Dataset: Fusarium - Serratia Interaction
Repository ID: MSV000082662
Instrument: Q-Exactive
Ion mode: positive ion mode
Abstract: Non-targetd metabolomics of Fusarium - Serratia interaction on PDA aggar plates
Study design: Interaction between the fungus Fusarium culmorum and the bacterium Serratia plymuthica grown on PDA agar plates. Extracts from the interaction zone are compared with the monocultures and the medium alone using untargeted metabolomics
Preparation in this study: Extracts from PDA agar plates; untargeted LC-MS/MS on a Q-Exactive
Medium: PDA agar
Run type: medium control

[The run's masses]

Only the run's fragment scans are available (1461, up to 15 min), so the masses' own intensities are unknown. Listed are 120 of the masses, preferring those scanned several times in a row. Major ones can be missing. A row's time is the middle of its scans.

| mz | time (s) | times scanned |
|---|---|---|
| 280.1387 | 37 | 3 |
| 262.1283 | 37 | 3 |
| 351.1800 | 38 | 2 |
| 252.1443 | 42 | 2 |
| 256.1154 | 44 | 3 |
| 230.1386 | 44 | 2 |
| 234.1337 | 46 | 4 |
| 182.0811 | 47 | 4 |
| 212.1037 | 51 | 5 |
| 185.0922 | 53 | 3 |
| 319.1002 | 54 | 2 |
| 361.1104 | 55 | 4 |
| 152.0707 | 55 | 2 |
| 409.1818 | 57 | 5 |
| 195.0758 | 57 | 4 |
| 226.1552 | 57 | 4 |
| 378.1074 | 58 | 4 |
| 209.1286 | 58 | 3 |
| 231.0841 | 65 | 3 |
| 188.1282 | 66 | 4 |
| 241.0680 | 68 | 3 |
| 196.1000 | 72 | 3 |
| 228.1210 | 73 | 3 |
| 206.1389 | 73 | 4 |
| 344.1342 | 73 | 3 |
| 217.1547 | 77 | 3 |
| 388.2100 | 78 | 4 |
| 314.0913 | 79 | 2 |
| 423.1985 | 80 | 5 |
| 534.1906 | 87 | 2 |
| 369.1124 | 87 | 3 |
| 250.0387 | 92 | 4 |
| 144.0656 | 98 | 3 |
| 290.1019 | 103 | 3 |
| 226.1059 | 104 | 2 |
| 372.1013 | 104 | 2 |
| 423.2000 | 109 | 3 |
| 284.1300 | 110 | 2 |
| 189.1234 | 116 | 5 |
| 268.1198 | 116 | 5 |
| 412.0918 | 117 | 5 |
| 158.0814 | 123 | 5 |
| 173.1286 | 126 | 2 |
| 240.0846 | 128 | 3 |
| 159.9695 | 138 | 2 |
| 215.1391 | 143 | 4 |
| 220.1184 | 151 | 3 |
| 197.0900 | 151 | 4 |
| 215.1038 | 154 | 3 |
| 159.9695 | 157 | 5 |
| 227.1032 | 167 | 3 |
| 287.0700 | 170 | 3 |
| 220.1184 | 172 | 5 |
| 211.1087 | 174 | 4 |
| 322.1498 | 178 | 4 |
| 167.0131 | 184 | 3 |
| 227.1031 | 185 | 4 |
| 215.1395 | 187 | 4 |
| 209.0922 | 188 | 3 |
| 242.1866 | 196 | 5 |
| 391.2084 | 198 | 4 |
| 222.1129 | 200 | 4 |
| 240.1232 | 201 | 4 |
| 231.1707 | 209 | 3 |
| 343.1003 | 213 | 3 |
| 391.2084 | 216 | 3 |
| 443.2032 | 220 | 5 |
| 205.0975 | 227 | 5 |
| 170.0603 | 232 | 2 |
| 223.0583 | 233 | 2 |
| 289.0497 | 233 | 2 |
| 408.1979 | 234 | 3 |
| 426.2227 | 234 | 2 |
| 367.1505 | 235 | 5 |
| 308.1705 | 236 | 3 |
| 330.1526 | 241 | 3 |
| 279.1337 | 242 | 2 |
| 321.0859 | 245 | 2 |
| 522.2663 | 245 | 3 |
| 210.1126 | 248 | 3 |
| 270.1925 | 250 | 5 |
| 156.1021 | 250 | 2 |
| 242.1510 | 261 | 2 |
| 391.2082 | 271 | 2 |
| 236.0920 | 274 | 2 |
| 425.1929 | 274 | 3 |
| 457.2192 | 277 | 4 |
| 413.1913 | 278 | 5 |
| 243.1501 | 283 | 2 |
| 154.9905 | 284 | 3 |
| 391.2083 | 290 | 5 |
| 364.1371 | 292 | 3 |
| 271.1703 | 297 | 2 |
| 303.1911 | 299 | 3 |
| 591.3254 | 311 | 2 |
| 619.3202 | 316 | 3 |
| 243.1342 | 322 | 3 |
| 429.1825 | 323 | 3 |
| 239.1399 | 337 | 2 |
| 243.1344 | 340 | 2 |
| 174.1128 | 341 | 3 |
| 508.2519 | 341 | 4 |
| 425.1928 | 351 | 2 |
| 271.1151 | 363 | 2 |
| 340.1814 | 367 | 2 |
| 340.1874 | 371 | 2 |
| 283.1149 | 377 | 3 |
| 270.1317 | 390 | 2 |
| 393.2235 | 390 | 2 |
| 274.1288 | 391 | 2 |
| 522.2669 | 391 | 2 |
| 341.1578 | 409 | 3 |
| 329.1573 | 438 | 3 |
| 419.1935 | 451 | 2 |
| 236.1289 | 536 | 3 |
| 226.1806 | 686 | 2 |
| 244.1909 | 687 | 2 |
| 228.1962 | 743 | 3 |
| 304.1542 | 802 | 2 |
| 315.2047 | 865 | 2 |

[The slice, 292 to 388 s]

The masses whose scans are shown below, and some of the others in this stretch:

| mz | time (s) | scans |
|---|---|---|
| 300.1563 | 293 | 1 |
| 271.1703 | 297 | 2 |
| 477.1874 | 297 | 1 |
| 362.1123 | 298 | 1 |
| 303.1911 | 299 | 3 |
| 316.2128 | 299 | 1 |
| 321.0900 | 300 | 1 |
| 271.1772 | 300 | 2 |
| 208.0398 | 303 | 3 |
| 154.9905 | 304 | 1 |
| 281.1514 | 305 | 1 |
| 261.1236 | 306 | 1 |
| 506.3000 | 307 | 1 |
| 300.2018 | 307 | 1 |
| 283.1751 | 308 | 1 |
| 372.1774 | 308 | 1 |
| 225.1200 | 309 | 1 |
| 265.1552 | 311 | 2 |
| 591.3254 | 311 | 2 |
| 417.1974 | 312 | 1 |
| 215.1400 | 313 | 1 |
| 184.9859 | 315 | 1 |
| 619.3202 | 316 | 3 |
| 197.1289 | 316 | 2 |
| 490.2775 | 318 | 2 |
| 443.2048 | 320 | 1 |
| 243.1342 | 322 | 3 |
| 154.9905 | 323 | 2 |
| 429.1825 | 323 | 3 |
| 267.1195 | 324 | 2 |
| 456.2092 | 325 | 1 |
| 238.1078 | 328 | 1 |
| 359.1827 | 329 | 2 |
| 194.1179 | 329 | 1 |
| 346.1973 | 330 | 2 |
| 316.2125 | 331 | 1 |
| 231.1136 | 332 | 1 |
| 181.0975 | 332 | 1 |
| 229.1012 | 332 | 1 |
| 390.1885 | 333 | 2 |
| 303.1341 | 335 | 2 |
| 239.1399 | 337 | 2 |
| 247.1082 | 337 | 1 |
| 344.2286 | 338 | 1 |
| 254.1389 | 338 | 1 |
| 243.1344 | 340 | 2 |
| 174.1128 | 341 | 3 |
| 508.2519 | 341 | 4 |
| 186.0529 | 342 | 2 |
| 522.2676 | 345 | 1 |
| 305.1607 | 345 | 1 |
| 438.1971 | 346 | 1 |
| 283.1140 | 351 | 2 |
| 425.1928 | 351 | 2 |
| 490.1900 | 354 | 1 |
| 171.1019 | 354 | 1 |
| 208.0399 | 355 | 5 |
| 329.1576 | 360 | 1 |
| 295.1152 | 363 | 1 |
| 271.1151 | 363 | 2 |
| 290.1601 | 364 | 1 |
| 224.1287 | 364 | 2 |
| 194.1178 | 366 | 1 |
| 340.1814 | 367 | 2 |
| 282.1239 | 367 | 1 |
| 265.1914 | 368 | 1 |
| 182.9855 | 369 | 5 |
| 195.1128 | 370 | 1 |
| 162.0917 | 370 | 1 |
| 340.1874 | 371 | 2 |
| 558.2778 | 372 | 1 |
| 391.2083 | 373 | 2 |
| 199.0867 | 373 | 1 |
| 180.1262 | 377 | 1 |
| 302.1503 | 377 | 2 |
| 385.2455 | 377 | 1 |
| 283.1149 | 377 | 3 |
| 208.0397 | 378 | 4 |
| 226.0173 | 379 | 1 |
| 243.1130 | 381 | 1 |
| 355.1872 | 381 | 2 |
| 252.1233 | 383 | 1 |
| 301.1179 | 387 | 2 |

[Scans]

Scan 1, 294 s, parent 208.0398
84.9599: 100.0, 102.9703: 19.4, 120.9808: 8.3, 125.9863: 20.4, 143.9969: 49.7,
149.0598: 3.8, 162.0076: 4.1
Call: Reads as calcium adduct ion (CaC7H10N3O2+).

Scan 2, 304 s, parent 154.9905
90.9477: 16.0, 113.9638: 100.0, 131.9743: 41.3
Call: Reads as iron adduct ion (FeC4H7N2O+).

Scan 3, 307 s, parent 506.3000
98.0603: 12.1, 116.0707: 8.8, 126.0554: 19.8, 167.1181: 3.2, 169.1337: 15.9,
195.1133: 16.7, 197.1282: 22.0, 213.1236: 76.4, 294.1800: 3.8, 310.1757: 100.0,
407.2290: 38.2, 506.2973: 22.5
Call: C25H40N5O6+; most likely C25H39N5O6 as [M+H]+. No structure assigned.
Candidates for C25H39N5O6 [M+H]+, with the chance of each:
14% CC(C)C(N)C(=O)N1CCCC1C(=O)N1CCCC1C(=O)N1CCCC1C(=O)N1CCCC1C(=O)O (in silico)
86% something else
Annotated peaks:
506.2973 precursor
407.2290 C20H31N4O5+ (C5H9NO lost)
310.1757 C15H24N3O4+
213.1236 C10H17N2O3+
197.1282 C10H17N2O2+
195.1133 C10H15N2O2+
169.1337 C9H17N2O+
126.0554 C6H8NO2+
116.0707 C5H10NO2+
98.0603 C5H8NO+

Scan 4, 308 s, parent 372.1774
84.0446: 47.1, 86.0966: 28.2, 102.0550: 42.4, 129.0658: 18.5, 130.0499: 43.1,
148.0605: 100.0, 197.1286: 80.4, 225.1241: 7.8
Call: C16H26N3O7+; most likely C16H25N3O7 as [M+H]+. No structure assigned. Class: Polypeptides.
Candidates, with the chance of each:
15% CC(C)CC(NC(=O)C1CCC(=O)N1)C(=O)NC(CCC(=O)O)C(=O)O as [M+H]+ (in silico)
10% Glu-Leu-Glu, CC(C)CC(NC(=O)C(N)CCC(=O)O)C(=O)NC(CCC(=O)O)C(=O)O as [M+H-H2O]+
75% something else
Annotated peaks:
225.1241 C11H17N2O3+
197.1286 C10H17N2O2+
148.0605 C5H10NO4+
130.0499 C5H8NO3+
129.0658 C5H9N2O2+
102.0550 C4H8NO2+
86.0966 C5H12N+
84.0446 C4H6NO+

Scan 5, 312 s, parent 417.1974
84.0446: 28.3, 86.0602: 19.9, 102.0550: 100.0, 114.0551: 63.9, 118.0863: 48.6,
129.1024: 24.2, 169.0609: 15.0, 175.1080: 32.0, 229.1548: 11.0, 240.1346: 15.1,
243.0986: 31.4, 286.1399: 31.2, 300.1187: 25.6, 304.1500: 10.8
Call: C17H29N4O8+; most likely C17H28N4O8 as [M+H]+. No structure assigned.
Candidates for C17H28N4O8 [M+H]+, with the chance of each:
19% CC(=O)NC(C)C(=O)NC(CCC(=O)O)C(=O)NCC(=O)NC(C(=O)O)C(C)C (in silico)
81% something else
Annotated peaks:
304.1500 C12H22N3O6+
300.1187 C12H18N3O6+
286.1399 C12H20N3O5+
243.0986 C10H15N2O5+
240.1346 C11H18N3O3+
229.1548 C11H21N2O3+
175.1080 C7H15N2O3+
169.0609 C7H9N2O3+
129.1024 C6H13N2O+
118.0863 C5H12NO2+
114.0551 C5H8NO2+
102.0550 C4H8NO2+
86.0602 C4H8NO+
84.0446 C4H6NO+

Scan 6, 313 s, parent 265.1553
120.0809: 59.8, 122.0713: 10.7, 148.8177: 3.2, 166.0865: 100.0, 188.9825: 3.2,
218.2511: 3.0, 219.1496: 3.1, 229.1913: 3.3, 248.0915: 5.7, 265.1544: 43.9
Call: C14H21N2O3+; most likely C14H20N2O3 as [M+H]+. No structure assigned. Class: Carboxylic acids and derivatives.
Candidates for C14H20N2O3 [M+H]+, with the chance of each:
14% Valylphenylalanine, CC(C)C(N)C(=O)NC(Cc1ccccc1)C(=O)O
4% 2-(5-aminopentanoylamino)-3-phenylpropanoic acid, NCCCCC(=O)NC(Cc1ccccc1)C(=O)O
82% something else
Annotated peaks:
265.1544 precursor
166.0865 C9H12NO2+ (C5H9NO lost)
120.0809 C8H10N+

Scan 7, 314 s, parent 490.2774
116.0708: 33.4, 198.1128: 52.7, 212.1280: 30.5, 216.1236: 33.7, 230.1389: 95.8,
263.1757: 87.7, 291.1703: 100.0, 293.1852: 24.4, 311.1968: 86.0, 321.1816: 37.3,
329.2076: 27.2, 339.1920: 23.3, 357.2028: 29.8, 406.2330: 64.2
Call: C22H40N3O9+; most likely C22H39N3O9 as [M+H]+. No structure assigned. Class: Carboxylic acids and derivatives.
Annotated peaks:
406.2330 C21H32N3O5+
357.2028 C17H29N2O6+
339.1920 C17H27N2O5+
329.2076 C16H29N2O5+
311.1968 C16H27N2O4+
293.1852 C16H25N2O3+
263.1757 C15H23N2O2+
230.1389 C11H20NO4+
216.1236 C10H18NO4+
212.1280 C11H18NO3+
198.1128 C10H16NO3+
116.0708 C5H10NO2+

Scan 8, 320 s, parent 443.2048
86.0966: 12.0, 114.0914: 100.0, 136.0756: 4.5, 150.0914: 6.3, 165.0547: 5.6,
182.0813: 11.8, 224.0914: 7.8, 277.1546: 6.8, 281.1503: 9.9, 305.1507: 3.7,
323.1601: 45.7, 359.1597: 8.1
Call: C20H31N2O9+; most likely C20H30N2O9 as [M+H]+. No structure assigned. Class: Carboxylic acids and derivatives.
Annotated peaks:
359.1597 C19H23N2O5+
323.1601 C16H23N2O5+
281.1503 C14H21N2O4+
277.1546 C15H21N2O3+
224.0914 C11H14NO4+
182.0813 C9H12NO3+
165.0547 C9H9O3+
150.0914 C9H12NO+
136.0756 C8H10NO+
114.0914 C6H12NO+
86.0966 C5H12N+

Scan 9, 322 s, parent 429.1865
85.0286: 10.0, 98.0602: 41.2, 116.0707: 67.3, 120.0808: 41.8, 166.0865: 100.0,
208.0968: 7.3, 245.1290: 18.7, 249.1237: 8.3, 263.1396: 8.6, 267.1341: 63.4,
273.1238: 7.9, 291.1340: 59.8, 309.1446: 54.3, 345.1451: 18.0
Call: Precursor loses C6H10O5 to 267.1341. Low-mass fragments fit 120.0808 C8H10N+, 116.0707 C5H10NO2+, 85.0286 C4H5O2+. Ranked ion formulas (unconfirmed): C19H29N2O9+, score 0.20. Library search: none.

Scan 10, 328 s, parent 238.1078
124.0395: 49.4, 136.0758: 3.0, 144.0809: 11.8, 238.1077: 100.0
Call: C12H16NO4+; most likely C12H15NO4 as [M+H]+. No structure assigned. Class: Pyridines and derivatives.
Annotated peaks:
238.1077 precursor
144.0809 C10H10N+ (C2H6O4 lost)
136.0758 C8H10NO+
124.0395 C6H6NO2+

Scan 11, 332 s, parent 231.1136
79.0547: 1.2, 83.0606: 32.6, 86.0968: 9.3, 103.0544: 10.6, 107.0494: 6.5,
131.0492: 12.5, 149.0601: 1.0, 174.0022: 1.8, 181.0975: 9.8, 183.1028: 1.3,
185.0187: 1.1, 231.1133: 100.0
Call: Tentative composition C13H15N2O2+. The call may need more than this one scan.
Candidates for C13H14N2O2 [M+H]+, with the chance of each:
22% 2-(4-methylimidazol-1-yl)-3-phenylpropanoic acid, Cc1cn(C(Cc2ccccc2)C(=O)O)cn1
6% 2-(5-methylimidazol-1-yl)-3-phenylpropanoic acid, Cc1cncn1C(Cc1ccccc1)C(=O)O
4% 2-(2-methylimidazol-1-yl)-3-phenylpropanoic acid, Cc1nccn1C(Cc1ccccc1)C(=O)O
68% something else
Annotated peaks:
231.1133 precursor
181.0975 C9H13N2O2+ (C4H2 lost)
131.0492 C9H7O+
107.0494 C7H7O+
103.0544 C8H7+
83.0606 C4H7N2+

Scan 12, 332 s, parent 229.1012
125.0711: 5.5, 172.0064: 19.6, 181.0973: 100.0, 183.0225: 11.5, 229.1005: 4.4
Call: C10H17N2O2S+; most likely C10H16N2O2S as [M+H]+. No structure assigned.
Candidates for C10H16N2O2S [M+H]+, with the chance of each:
34% cyclo(methionylpropyl), CSCCC1NC(=O)C2CCCN2C1=O
66% something else
Annotated peaks:
229.1005 precursor
181.0973 C9H13N2O2+ (CH4S lost)
125.0711 C6H9N2O+

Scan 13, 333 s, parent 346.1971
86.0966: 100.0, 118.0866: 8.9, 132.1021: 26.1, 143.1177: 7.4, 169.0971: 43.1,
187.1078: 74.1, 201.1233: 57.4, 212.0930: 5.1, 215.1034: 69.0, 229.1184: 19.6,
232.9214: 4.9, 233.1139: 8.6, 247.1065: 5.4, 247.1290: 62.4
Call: C15H28N3O6+; most likely C15H27N3O6 as [M+H]+. No structure assigned.
Candidates for C15H27N3O6 [M+H]+, with the chance of each:
6% Val-Asp-Ile, CCC(C)C(NC(=O)C(CC(=O)O)NC(=O)C(N)C(C)C)C(=O)O
4% Asp-Val-Ile, CCC(C)C(NC(=O)C(NC(=O)C(N)CC(=O)O)C(C)C)C(=O)O
4% Leu-Asp-Val, CC(C)CC(N)C(=O)NC(CC(=O)O)C(=O)NC(C(=O)O)C(C)C
3% Val-Asp-Leu, CC(C)CC(NC(=O)C(CC(=O)O)NC(=O)C(N)C(C)C)C(=O)O
3% Asp-Val-Leu, CC(C)CC(NC(=O)C(NC(=O)C(N)CC(=O)O)C(C)C)C(=O)O
80% something else
Annotated peaks:
247.1290 C10H19N2O5+ (C5H9NO lost)
247.1065 C13H15N2O3+
233.1139 C9H17N2O5+
229.1184 C10H17N2O4+
215.1034 C9H15N2O4+
212.0930 C10H14NO4+
201.1233 C9H17N2O3+
187.1078 C8H15N2O3+
169.0971 C8H13N2O2+
143.1177 C7H15N2O+
132.1021 C6H14NO2+
118.0866 C5H12NO2+
86.0966 C5H12N+

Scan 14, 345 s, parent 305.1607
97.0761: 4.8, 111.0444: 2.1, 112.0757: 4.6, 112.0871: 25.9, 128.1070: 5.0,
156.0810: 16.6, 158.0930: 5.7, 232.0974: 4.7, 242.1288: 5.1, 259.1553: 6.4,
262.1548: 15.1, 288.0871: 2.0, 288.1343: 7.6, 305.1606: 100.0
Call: Ion C15H21N4O3+; neutral C15H20N4O3, RDBE 8; structure open.
Annotated peaks:
305.1606 precursor
288.1343 C15H18N3O3+ (NH3 lost)
262.1548 C14H20N3O2+ (HNCO lost)
259.1553 C14H19N4O+ (CH2O2 lost)
242.1288 C14H16N3O+ (CH5NO2 lost)
232.0974 C13H14NO3+ (C2H7N3 lost)
158.0930 C6H12N3O2+
156.0810 C11H10N+
128.1070 C7H14NO+
112.0871 C5H10N3+
112.0757 C6H10NO+
111.0444 C6H7O2+
97.0761 C5H9N2+

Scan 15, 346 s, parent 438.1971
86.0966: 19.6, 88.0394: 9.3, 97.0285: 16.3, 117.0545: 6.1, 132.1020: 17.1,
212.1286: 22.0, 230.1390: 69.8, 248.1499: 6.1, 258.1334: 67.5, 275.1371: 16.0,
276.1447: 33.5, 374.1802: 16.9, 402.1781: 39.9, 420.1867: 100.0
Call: The ion is C18H32NO11+.
Annotated peaks:
420.1867 C18H30NO10+ (H2O lost)
402.1781 C18H28NO9+ (2 H2O lost)
374.1802 C17H28NO8+ (CH2O2 + H2O lost)
276.1447 C12H22NO6+
258.1334 C12H20NO5+
248.1499 C11H22NO5+
230.1390 C11H20NO4+
212.1286 C11H18NO3+
132.1020 C6H14NO2+
117.0545 C5H9O3+
97.0285 C5H5O2+
88.0394 C3H6NO2+
86.0966 C5H12N+

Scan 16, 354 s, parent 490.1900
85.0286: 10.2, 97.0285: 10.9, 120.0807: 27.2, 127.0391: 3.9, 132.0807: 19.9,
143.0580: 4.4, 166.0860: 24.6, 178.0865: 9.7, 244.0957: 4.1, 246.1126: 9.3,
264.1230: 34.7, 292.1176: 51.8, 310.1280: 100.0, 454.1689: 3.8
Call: C21H32NO12+; most likely C21H31NO12 as [M+H]+. No structure assigned. Class: Carboxylic acids and derivatives.
Candidates for C21H31NO12 [M+H]+, with the chance of each:
24% O=C(O)C(Cc1ccccc1)NCC1(O)OCC(O)C(OC2OC(CO)C(O)C(O)C2O)C1O
6% O=C(O)C(Cc1ccccc1)NCC1(O)OC(CO)C(OC2OC(CO)C(O)C(O)C2O)C1O (in silico)
70% something else
Annotated peaks:
310.1280 C15H20NO6+
292.1176 C15H18NO5+
264.1230 C14H18NO4+
246.1126 C14H16NO3+
244.0957 C14H14NO3+
178.0865 C10H12NO2+
166.0860 C9H12NO2+
132.0807 C9H10N+
120.0807 C8H10N+
97.0285 C5H5O2+
85.0286 C4H5O2+

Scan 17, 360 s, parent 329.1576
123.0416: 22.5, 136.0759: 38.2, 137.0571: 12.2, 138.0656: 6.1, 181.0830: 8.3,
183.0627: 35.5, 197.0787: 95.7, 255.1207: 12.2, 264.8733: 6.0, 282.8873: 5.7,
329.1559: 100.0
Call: Tentative composition C14H26NaO7+.
Annotated peaks:
329.1559 precursor
255.1207 C11H20NaO5+ (C3H6O2 lost)
197.0787 C8H14NaO4+
183.0627 C7H12NaO4+
181.0830 C8H14NaO3+
137.0571 C6H10NaO2+
123.0416 C5H8NaO2+

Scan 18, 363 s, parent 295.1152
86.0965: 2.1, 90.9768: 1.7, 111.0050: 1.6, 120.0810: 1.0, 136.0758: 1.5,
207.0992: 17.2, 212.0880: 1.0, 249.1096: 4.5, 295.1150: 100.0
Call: Precursor loses CH2O2 to 249.1096. Ranked ion formulas (unconfirmed): C11H23N2O3S2+, score 0.58. The first would be C11H22N2O3S2 as [M+H]+. Assuming C11H23N2O3S2+: peaks explained: 249.1096 C10H21N2OS2+, 207.0992 C8H19N2S2+, 136.0758 C8H10NO+, 120.0810 C8H10N+, 86.0965 C5H12N+. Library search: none.

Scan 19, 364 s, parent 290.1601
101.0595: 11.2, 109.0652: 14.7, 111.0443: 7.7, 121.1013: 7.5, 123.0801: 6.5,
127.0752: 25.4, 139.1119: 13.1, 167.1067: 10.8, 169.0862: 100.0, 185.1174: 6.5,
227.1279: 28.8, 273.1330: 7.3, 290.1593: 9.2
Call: The ion is C13H24NO6+.
Annotated peaks:
290.1593 precursor
273.1330 C13H21O6+ (NH3 lost)
227.1279 C12H19O4+ (CH5NO2 lost)
185.1174 C10H17O3+
169.0862 C9H13O3+
167.1067 C10H15O2+
139.1119 C9H15O+
127.0752 C7H11O2+
123.0801 C8H11O+
121.1013 C9H13+
111.0443 C6H7O2+
109.0652 C7H9O+
101.0595 C5H9O2+

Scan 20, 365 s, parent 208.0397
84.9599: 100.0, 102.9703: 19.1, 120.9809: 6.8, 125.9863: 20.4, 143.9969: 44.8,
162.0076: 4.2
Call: Reads as calcium adduct ion (CaC7H10N3O2+).

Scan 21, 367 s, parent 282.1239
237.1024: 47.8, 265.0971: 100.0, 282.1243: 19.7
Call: The ion is C16H16N3O2+.
Annotated peaks:
282.1243 precursor
265.0971 C16H13N2O2+ (NH3 lost)
237.1024 C15H13N2O+ (CH3NO lost)

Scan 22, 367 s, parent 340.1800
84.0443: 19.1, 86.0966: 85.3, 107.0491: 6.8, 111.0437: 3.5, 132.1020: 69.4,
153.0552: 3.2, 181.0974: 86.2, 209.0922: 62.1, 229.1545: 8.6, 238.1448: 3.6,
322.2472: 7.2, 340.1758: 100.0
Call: Low-mass fragments fit 86.0966 C5H12N+, 84.0443 C4H6NO+. No formula scored well. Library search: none.

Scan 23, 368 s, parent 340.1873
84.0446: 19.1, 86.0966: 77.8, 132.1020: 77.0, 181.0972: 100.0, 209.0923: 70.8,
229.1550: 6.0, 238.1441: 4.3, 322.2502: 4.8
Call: C16H26N3O5+; most likely C16H25N3O5 as [M+H]+. No structure assigned.
Candidates for C16H25N3O5 [M+H]+, with the chance of each:
8% CC(C)CC(NC(=O)C1CCCN1C(=O)C1CCC(=O)N1)C(=O)O (in silico)
6% CCC(C)C(NC(=O)C1CCCN1C(=O)C1CCC(=O)N1)C(=O)O (in silico)
86% something else
Annotated peaks:
238.1441 C13H20NO3+
229.1550 C11H21N2O3+
209.0923 C10H13N2O3+
181.0972 C9H13N2O2+
132.1020 C6H14NO2+
86.0966 C5H12N+
84.0446 C4H6NO+

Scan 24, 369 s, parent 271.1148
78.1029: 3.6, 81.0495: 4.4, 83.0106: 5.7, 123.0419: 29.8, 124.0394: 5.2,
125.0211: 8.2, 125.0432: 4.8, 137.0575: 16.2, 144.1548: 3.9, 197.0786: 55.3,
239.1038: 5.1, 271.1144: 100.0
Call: Tentative composition C11H20NaO6+.
Annotated peaks:
271.1144 precursor
197.0786 C8H14NaO4+ (C3H6O2 lost)
137.0575 C6H10NaO2+
125.0211 C4H6NaO3+
123.0419 C5H8NaO2+
83.0106 C2H4NaO2+

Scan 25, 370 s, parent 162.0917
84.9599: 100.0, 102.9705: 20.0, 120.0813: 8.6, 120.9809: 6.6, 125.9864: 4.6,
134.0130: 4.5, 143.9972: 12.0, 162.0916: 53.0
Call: Tentative composition C10H12NO+. Much of the strong signal is not assigned to this ion.

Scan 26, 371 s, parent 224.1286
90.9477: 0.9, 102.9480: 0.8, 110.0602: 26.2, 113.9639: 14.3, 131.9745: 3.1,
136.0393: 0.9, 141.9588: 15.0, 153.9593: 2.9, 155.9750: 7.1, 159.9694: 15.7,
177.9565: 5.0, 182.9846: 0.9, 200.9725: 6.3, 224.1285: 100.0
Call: Tentative composition C12H18NO3+.

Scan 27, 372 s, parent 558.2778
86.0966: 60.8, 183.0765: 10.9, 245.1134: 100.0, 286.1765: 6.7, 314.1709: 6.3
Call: C24H40N5O10+; most likely C24H39N5O10 as [M+H]+. No structure assigned. Class: Polypeptides.
Annotated peaks:
314.1709 C14H24N3O5+
286.1765 C13H24N3O4+
245.1134 C10H17N2O5+
183.0765 C8H11N2O3+
86.0966 C5H12N+

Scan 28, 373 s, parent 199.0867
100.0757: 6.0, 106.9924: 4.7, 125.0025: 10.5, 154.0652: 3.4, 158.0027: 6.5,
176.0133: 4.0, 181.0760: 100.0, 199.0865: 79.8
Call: C12H11N2O+; most likely C12H10N2O as [M+H]+. No structure assigned.
Candidates for C12H10N2O [M+H]+, with the chance of each:
18% OCc1nccc2c1[nH]c1ccccc12
9% 9H-pyrido[3,4-b]indol-3-ylmethanol, OCc1cc2c(cn1)[nH]c1ccccc12
73% something else
Annotated peaks:
199.0865 precursor
181.0760 C12H9N2+ (H2O lost)

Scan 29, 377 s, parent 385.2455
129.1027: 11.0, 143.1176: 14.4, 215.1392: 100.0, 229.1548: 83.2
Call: C18H33N4O5+; most likely C18H32N4O5 as [M+H]+. No structure assigned. Class: Polypeptides.
Candidates for C18H32N4O5 [M+H]+, with the chance of each:
6% CC(C)CC(NC(=O)C1CCCN1C(=O)CNC(=O)C(N)C(C)C)C(=O)O (in silico)
5% CCC(C)C(NC(=O)C1CCCN1C(=O)CNC(=O)C(N)C(C)C)C(=O)O (in silico)
89% something else
Annotated peaks:
229.1548 C11H21N2O3+
215.1392 C10H19N2O3+
143.1176 C7H15N2O+
129.1027 C6H13N2O+

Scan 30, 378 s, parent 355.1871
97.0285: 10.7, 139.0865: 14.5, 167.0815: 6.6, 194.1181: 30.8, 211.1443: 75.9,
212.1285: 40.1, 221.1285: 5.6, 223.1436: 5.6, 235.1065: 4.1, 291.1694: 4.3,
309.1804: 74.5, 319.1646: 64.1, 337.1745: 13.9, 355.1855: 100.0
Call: C17H27N2O6+; most likely C17H26N2O6 as [M+H]+. No structure assigned.
Candidates for C17H26N2O6 [M+H]+, with the chance of each:
27% CC(C)CC1C(=O)N2CCCC2C2(O)OC(C(=O)O)(C(C)C)C(=O)N12
73% something else
Annotated peaks:
355.1855 precursor
337.1745 C17H25N2O5+ (H2O lost)
319.1646 C17H23N2O4+ (2 H2O lost)
309.1804 C16H25N2O4+ (CH2O2 lost)
291.1694 C16H23N2O3+ (CH2O2 + H2O lost)
235.1065 C12H15N2O3+
223.1436 C12H19N2O2+
221.1285 C12H17N2O2+
212.1285 C11H18NO3+
211.1443 C11H19N2O2+
194.1181 C11H16NO2+
167.0815 C8H11N2O2+
139.0865 C7H11N2O+
97.0285 C5H5O2+

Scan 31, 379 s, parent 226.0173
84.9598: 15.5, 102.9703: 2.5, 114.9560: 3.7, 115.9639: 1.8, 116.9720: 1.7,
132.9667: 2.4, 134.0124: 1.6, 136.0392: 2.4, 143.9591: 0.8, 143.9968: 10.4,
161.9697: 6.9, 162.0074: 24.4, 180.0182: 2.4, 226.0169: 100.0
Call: Reads as calcium adduct ion (CaC3H12N3O4S+).

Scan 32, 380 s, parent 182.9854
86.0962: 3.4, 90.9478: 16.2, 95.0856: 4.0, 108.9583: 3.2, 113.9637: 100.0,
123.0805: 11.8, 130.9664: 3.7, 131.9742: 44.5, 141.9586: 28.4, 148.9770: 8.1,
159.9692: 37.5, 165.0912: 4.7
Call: Likely inorganic or metal-containing ion.

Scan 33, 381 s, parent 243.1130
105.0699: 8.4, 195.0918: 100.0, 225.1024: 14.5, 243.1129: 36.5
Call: Tentatively Fusarindole C, OCCC(O)c1nccc2c1[nH]c1ccccc12 (C14H14N2O2, [M+H]+).
Candidates for C14H14N2O2 [M+H]+, with the chance of each:
67% Fusarindole C, OCCC(O)c1nccc2c1[nH]c1ccccc12
33% something else
Annotated peaks:
243.1129 precursor
225.1024 C14H13N2O+ (H2O lost)
195.0918 C13H11N2+ (CH4O2 lost)
105.0699 C8H9+

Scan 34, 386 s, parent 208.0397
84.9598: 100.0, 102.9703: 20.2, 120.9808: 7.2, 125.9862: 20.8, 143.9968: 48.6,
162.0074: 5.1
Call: Reads as calcium adduct ion (CaC7H10N3O2+).

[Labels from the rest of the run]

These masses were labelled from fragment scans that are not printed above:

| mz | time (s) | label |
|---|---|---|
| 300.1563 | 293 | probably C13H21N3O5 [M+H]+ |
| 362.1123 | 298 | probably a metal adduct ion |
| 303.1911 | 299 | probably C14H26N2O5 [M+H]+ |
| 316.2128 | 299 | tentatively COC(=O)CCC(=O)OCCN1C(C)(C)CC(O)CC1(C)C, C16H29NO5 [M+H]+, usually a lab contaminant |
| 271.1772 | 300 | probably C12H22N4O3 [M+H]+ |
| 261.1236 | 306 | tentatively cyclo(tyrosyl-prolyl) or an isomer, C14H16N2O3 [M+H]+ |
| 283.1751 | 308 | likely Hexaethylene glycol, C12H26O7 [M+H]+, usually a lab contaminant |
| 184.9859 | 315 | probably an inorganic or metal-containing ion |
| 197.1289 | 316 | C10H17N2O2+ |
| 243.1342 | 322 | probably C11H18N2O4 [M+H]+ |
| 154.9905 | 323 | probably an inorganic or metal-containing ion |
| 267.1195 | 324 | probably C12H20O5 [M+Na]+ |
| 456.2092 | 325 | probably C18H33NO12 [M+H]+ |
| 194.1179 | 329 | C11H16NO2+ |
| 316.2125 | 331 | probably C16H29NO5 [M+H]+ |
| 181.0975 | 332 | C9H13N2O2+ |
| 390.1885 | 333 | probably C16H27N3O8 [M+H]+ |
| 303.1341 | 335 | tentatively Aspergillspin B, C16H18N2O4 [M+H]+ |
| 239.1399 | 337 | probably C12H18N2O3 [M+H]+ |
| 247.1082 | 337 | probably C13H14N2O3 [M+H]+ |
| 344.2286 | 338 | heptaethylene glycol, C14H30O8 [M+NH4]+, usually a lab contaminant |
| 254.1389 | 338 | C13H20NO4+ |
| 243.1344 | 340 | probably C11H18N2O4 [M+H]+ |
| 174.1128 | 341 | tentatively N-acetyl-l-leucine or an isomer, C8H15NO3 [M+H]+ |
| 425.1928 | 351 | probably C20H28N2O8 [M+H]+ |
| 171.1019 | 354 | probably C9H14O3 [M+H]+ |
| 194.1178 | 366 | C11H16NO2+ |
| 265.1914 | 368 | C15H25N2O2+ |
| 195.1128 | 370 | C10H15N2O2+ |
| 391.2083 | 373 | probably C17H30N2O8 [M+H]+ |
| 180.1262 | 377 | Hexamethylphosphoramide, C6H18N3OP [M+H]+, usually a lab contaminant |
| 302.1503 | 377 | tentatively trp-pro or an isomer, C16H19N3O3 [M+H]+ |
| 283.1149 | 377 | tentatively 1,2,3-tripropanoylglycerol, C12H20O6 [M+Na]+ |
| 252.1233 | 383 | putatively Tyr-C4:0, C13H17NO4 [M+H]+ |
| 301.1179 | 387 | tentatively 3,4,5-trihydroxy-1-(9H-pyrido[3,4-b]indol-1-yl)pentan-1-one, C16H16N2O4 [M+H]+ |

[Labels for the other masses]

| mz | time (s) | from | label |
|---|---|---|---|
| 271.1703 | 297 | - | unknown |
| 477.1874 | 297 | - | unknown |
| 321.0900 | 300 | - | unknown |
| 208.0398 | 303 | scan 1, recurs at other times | probably a calcium adduct ion (perhaps background, or a peak's tail) |
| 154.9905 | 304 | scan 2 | probably an iron adduct ion |
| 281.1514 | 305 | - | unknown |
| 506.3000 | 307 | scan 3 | probably C25H39N5O6 [M+H]+ |
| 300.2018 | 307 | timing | probably [M+NH4]+ of the molecule that gives 283.1751 (likely Hexaethylene glycol), usually a lab contaminant |
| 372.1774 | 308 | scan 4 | probably C16H25N3O7 [M+H]+ |
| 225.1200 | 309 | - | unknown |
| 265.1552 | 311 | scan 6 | probably C14H20N2O3 [M+H]+ |
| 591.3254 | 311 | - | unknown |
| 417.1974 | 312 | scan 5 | probably C17H28N4O8 [M+H]+ |
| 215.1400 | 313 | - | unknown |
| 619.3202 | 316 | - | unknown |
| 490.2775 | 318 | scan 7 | probably C22H39N3O9 [M+H]+ |
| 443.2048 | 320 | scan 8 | probably C20H30N2O9 [M+H]+ |
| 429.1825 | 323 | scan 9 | unknown |
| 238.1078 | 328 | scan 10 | probably C12H15NO4 [M+H]+ |
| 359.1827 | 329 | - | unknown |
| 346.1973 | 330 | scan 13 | probably C15H27N3O6 [M+H]+ |
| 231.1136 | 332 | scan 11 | tentatively C13H15N2O2+ |
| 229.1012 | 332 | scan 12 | probably C10H16N2O2S [M+H]+ |
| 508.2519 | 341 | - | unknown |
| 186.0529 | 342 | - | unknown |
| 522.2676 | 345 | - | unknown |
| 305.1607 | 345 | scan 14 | C15H21N4O3+ |
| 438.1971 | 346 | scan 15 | C18H32NO11+ |
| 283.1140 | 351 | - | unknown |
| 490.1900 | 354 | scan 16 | probably C21H31NO12 [M+H]+ |
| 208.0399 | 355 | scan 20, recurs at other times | probably a calcium adduct ion (perhaps background, or a peak's tail) |
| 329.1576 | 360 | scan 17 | tentatively C14H26NaO7+ |
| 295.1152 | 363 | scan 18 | unknown |
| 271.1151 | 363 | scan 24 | tentatively C11H20NaO6+ |
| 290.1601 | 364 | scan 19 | C13H24NO6+ |
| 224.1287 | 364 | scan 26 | tentatively C12H18NO3+ |
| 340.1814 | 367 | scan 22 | unknown |
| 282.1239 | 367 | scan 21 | C16H16N3O2+ |
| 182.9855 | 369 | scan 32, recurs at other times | probably an inorganic or metal-containing ion (perhaps background, or a peak's tail) |
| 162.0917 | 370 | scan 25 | tentatively C10H12NO+ (the spectrum may be mixed) |
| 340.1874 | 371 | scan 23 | probably C16H25N3O5 [M+H]+ |
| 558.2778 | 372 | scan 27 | probably C24H39N5O10 [M+H]+ |
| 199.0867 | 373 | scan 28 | probably C12H10N2O [M+H]+ |
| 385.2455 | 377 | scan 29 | probably C18H32N4O5 [M+H]+ |
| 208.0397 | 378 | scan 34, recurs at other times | probably a calcium adduct ion (perhaps background, or a peak's tail) |
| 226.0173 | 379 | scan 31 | probably a calcium adduct ion |
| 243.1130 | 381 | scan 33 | tentatively Fusarindole C, C14H14N2O2 [M+H]+ |
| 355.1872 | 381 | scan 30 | probably C17H26N2O6 [M+H]+ |

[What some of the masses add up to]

- At 308 s, 2 masses probably come from one molecule, likely Hexaethylene glycol (C12H26O7), usually a lab contaminant: 283.1751 [M+H]+ and 300.2018 [M+NH4]+.